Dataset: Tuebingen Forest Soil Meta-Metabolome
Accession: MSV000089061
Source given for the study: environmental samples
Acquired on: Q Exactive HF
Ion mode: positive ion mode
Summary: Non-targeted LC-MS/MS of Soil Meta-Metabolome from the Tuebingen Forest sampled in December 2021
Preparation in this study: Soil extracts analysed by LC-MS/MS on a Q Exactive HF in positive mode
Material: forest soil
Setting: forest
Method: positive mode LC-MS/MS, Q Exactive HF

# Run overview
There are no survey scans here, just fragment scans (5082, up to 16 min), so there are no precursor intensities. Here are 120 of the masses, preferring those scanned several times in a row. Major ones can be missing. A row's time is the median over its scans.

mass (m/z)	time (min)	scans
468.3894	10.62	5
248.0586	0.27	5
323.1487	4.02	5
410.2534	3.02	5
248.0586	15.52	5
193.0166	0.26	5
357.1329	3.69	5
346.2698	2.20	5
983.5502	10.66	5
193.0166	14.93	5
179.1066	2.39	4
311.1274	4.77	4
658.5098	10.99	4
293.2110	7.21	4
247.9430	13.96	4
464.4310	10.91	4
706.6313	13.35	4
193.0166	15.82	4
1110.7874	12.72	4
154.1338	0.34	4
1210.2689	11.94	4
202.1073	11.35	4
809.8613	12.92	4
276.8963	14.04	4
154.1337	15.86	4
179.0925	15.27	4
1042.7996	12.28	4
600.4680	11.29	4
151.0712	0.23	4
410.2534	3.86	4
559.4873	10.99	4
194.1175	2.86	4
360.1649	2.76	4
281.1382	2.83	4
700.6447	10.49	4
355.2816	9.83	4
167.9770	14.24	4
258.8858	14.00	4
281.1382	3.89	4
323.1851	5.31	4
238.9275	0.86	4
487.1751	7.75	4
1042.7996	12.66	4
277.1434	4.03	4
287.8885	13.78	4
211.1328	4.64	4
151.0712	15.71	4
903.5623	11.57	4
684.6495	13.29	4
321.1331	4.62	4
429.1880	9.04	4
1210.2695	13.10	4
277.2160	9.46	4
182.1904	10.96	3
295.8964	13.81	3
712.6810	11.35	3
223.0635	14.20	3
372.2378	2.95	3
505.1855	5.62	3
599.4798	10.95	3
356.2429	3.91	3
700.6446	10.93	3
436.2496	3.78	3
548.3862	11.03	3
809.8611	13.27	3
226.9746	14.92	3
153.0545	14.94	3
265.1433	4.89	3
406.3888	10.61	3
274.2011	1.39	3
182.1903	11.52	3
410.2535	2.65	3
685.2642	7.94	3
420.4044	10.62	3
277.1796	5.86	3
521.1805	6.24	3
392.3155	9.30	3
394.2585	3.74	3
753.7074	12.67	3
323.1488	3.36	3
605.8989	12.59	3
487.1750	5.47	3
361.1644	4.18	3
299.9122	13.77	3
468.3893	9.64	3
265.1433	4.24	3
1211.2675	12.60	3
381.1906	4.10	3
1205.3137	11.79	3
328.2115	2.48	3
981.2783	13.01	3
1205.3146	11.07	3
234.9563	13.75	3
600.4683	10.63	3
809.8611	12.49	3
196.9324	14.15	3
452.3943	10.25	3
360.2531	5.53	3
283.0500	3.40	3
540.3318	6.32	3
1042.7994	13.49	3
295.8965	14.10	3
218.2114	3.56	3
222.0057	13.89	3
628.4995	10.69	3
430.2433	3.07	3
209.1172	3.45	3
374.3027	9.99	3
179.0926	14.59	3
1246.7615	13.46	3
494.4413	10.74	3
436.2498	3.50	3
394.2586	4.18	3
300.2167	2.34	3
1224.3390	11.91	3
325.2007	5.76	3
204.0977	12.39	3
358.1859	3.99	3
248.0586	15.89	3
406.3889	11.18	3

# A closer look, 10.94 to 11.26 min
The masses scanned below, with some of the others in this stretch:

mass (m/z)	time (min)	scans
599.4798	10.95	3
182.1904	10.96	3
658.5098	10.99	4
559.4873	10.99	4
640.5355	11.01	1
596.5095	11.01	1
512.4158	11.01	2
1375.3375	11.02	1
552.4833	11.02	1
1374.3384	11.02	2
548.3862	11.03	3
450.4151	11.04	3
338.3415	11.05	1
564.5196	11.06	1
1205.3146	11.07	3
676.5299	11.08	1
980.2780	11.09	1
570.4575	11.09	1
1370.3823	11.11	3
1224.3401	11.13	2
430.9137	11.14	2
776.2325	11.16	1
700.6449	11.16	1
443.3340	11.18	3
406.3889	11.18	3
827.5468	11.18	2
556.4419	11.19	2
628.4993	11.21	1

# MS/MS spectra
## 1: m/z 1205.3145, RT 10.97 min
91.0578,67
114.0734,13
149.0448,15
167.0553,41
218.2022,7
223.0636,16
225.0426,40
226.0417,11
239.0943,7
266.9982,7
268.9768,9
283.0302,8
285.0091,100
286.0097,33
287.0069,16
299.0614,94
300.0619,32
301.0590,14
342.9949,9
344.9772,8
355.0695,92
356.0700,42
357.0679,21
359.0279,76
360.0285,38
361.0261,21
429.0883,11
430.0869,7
Likely siloxane background ion. Estimated probability 0.95.

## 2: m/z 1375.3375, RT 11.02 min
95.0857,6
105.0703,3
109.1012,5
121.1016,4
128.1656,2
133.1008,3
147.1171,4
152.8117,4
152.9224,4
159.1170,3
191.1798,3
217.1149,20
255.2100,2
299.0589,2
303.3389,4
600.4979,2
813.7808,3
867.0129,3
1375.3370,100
Fragments with one fitting formula: 109.1012 C8H13+, 105.0703 C8H9+, 95.0857 C7H11+. No formula scored well. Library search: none.

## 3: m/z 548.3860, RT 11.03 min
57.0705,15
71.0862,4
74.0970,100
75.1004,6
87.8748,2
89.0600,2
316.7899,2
Fragments with one fitting formula: 74.0970 C4H12N+. Tentative formulas, best first: C32H55NO4P+, score 0.19. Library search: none.

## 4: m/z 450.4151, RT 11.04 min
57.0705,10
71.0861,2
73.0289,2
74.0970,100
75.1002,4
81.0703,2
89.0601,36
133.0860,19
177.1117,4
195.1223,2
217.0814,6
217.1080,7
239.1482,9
Best ion formula, uncertain: C25H56NO5+. Estimated probability 0.66.
Assigned peaks: m/z 57.0705 C4H9+

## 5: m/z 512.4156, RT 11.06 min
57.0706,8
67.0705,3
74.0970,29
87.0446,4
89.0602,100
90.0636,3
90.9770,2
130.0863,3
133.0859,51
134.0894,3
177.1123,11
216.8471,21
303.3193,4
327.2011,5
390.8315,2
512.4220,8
Best ion formula, uncertain: C26H58NO8+. Estimated probability 0.89.
Assigned peaks: m/z 512.4220 C26H58NO8+ precursor; m/z 327.2011 C14H31O8+ loss of C12H27N; m/z 177.1123 C8H17O4+; m/z 89.0602 C4H9O2+; m/z 87.0446 C4H7O2+; m/z 57.0706 C4H9+

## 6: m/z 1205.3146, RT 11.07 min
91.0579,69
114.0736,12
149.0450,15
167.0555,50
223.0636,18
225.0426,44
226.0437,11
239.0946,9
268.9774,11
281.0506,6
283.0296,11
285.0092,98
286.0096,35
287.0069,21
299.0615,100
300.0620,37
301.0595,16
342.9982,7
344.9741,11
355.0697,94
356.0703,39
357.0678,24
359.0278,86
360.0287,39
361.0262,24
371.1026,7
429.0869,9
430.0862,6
Likely siloxane background ion. Estimated probability 0.95.

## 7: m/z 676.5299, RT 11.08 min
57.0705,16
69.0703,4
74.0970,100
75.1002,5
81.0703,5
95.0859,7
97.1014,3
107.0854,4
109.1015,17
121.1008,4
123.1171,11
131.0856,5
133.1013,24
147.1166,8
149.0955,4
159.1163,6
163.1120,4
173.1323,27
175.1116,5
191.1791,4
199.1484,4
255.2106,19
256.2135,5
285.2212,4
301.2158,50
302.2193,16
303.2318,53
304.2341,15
Fragments with one fitting formula: 173.1323 C13H17+, 123.1171 C9H15+, 109.1015 C8H13+, 95.0859 C7H11+, 74.0970 C4H12N+. No formula scored well. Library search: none.

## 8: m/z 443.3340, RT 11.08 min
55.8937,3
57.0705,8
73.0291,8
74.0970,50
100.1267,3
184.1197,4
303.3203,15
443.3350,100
Composition C23H48NaO6+; not identified further. This ion alone may not settle the call.

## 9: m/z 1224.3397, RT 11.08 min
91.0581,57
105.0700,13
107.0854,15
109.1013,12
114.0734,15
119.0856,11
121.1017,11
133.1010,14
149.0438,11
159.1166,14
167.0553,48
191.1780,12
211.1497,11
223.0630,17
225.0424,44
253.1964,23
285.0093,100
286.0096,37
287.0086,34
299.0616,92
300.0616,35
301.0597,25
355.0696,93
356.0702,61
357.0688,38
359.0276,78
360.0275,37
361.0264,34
Likely siloxane background ion. Estimated probability 0.95.

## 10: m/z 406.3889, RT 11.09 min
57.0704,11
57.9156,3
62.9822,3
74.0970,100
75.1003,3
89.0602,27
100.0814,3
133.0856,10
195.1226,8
Best ion formula, uncertain: C23H52NO4+. Estimated probability 0.78.
Assigned peaks: m/z 57.0704 C4H9+

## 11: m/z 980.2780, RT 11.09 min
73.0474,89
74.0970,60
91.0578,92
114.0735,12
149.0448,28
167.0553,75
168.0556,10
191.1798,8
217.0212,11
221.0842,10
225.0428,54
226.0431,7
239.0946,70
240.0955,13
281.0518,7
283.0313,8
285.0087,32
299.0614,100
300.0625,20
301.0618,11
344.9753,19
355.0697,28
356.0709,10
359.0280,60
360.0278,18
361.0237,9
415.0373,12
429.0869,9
Likely siloxane background ion. Estimated probability 0.95.

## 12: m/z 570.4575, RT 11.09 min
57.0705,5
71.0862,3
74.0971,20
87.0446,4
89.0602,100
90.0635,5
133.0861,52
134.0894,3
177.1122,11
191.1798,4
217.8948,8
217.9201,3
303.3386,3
Ion C29H64NO9+, likely [M+NH4]+ of C29H60O9; structure open. Estimated probability 0.71.
Assigned peaks: m/z 177.1122 C8H17O4+; m/z 89.0602 C4H9O2+; m/z 57.0705 C4H9+
Structure candidates for C29H60O9 [M+NH4]+, most likely first: 19% CCCCCCCCCCCCCOCCOCCOCCOCCOCCOCCOCCOCCO; 81% not listed

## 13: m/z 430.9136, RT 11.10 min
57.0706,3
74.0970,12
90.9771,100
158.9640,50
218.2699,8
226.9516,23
Likely salt cluster ion. Estimated probability 0.84.

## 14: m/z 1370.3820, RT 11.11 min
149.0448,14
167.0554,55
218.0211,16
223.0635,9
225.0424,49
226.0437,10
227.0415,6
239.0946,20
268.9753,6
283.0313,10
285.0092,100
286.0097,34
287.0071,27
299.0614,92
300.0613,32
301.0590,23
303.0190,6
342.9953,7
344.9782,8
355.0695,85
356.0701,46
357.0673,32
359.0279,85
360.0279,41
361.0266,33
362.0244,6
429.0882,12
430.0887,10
Likely siloxane background ion. Estimated probability 0.95.

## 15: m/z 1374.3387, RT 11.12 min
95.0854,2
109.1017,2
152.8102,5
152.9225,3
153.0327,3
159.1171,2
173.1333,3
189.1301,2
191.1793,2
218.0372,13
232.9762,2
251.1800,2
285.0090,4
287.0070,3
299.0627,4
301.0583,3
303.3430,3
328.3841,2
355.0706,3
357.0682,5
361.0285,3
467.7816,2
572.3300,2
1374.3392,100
Fragments with one fitting formula: 173.1333 C13H17+, 109.1017 C8H13+, 95.0854 C7H11+. No formula scored well. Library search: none.

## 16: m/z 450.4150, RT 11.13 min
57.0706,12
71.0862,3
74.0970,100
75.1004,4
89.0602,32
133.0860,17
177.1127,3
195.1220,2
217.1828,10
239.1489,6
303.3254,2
Best ion formula, uncertain: C25H56NO5+. Estimated probability 0.66.
Assigned peaks: m/z 57.0706 C4H9+

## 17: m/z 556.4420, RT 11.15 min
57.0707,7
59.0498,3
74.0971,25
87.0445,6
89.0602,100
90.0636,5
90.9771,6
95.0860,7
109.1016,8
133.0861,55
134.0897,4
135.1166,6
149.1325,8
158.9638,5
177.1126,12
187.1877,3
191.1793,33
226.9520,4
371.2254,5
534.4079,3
Best ion formula, uncertain: C28H62NO9+. Estimated probability 0.85.
Assigned peaks: m/z 191.1793 C14H23+; m/z 177.1126 C8H17O4+; m/z 149.1325 C11H17+; m/z 135.1166 C10H15+; m/z 109.1016 C8H13+; m/z 95.0860 C7H11+; m/z 89.0602 C4H9O2+; m/z 87.0445 C4H7O2+; m/z 57.0707 C4H9+

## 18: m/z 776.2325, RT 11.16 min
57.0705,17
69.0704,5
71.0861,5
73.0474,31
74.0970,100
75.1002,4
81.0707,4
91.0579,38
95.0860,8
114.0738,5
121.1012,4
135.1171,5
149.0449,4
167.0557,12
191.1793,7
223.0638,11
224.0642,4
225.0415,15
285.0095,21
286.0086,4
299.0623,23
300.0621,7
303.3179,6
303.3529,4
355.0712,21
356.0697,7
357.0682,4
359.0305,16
Likely siloxane background ion. Estimated probability 0.95.

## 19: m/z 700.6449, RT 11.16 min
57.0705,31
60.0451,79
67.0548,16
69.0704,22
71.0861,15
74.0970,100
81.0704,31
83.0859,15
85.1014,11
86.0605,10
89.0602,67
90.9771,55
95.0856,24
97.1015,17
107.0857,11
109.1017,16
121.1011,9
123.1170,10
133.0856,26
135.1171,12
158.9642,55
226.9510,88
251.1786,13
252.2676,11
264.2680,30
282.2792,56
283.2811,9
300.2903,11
A weak lead: Cer 42:0;O5, C42H85NO6, [M+H]+. Estimated probability 0.57.
Assigned peaks: m/z 300.2903 C18H38NO2+; m/z 282.2792 C18H36NO+; m/z 135.1171 C10H15+; m/z 123.1170 C9H15+; m/z 109.1017 C8H13+; m/z 107.0857 C8H11+; m/z 97.1015 C7H13+; m/z 95.0856 C7H11+; m/z 86.0605 C4H8NO+; m/z 85.1014 C6H13+; m/z 83.0859 C6H11+; m/z 81.0704 C6H9+; m/z 74.0970 C4H12N+; m/z 71.0861 C5H11+; m/z 69.0704 C5H9+; m/z 67.0548 C5H7+; m/z 60.0451 C2H6NO+; m/z 57.0705 C4H9+

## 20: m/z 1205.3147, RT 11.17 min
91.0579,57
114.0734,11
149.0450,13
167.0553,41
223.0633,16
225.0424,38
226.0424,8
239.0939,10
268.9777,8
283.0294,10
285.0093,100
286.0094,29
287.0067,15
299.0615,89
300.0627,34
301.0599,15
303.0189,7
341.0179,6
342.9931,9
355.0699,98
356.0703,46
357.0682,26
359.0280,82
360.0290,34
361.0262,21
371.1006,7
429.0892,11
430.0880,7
Likely siloxane background ion. Estimated probability 0.95.

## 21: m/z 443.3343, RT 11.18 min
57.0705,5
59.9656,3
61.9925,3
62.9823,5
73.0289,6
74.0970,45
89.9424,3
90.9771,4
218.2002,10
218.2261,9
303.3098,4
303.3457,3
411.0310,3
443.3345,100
Composition C23H48NaO6+; not identified further. This ion alone may not settle the call.

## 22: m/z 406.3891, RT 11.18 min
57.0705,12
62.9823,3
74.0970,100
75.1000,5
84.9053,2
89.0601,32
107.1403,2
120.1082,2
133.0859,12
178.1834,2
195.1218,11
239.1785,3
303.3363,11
Best ion formula, uncertain: C23H52NO4+. Estimated probability 0.78.
Assigned peaks: m/z 57.0705 C4H9+

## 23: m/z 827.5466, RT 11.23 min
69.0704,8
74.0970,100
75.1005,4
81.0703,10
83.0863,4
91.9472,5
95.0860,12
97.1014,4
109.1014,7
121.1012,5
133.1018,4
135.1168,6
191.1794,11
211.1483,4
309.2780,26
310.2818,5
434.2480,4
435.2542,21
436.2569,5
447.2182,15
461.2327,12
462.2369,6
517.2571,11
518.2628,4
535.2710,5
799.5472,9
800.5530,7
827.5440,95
Fragments with one fitting formula: 135.1168 C10H15+, 109.1014 C8H13+, 95.0860 C7H11+, 81.0703 C6H9+, 74.0970 C4H12N+, 69.0704 C5H9+. No formula scored well. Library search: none.

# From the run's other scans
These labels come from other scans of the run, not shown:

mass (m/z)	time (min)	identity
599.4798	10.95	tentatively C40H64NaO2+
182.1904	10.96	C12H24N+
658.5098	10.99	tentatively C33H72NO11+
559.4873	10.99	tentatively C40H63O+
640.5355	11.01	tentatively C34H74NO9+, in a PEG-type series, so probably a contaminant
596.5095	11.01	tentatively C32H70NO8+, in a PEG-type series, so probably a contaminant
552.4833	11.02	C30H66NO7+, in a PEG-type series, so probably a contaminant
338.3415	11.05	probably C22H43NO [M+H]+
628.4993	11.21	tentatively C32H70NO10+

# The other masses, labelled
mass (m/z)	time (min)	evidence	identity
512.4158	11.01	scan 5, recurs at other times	tentatively C26H58NO8+ (perhaps background, or a peak's tail)
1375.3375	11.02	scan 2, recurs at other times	no label (perhaps background, or a peak's tail)
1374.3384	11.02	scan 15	no label
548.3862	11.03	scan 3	no label
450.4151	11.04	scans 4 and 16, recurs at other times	tentatively C25H56NO5+ (perhaps background, or a peak's tail)
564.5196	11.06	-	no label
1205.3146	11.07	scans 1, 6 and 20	probably a siloxane background ion
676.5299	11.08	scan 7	no label
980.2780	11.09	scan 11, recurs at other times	probably a siloxane background ion (perhaps background, or a peak's tail)
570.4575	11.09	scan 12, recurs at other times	probably C29H60O9 [M+NH4]+ (perhaps background, or a peak's tail)
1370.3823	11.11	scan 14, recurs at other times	probably a siloxane background ion (perhaps background, or a peak's tail)
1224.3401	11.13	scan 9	probably a siloxane background ion
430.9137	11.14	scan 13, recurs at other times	probably a salt cluster ion (perhaps background, or a peak's tail)
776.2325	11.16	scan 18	probably a siloxane background ion
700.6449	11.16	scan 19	tentatively Cer 42:0;O5, C42H85NO6 [M+H]+
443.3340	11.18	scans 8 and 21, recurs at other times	probably C23H48NaO6+ (perhaps background, or a peak's tail)
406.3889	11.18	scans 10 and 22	tentatively C23H52NO4+
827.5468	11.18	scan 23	no label
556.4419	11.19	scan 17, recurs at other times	tentatively C28H62NO9+ (perhaps background, or a peak's tail)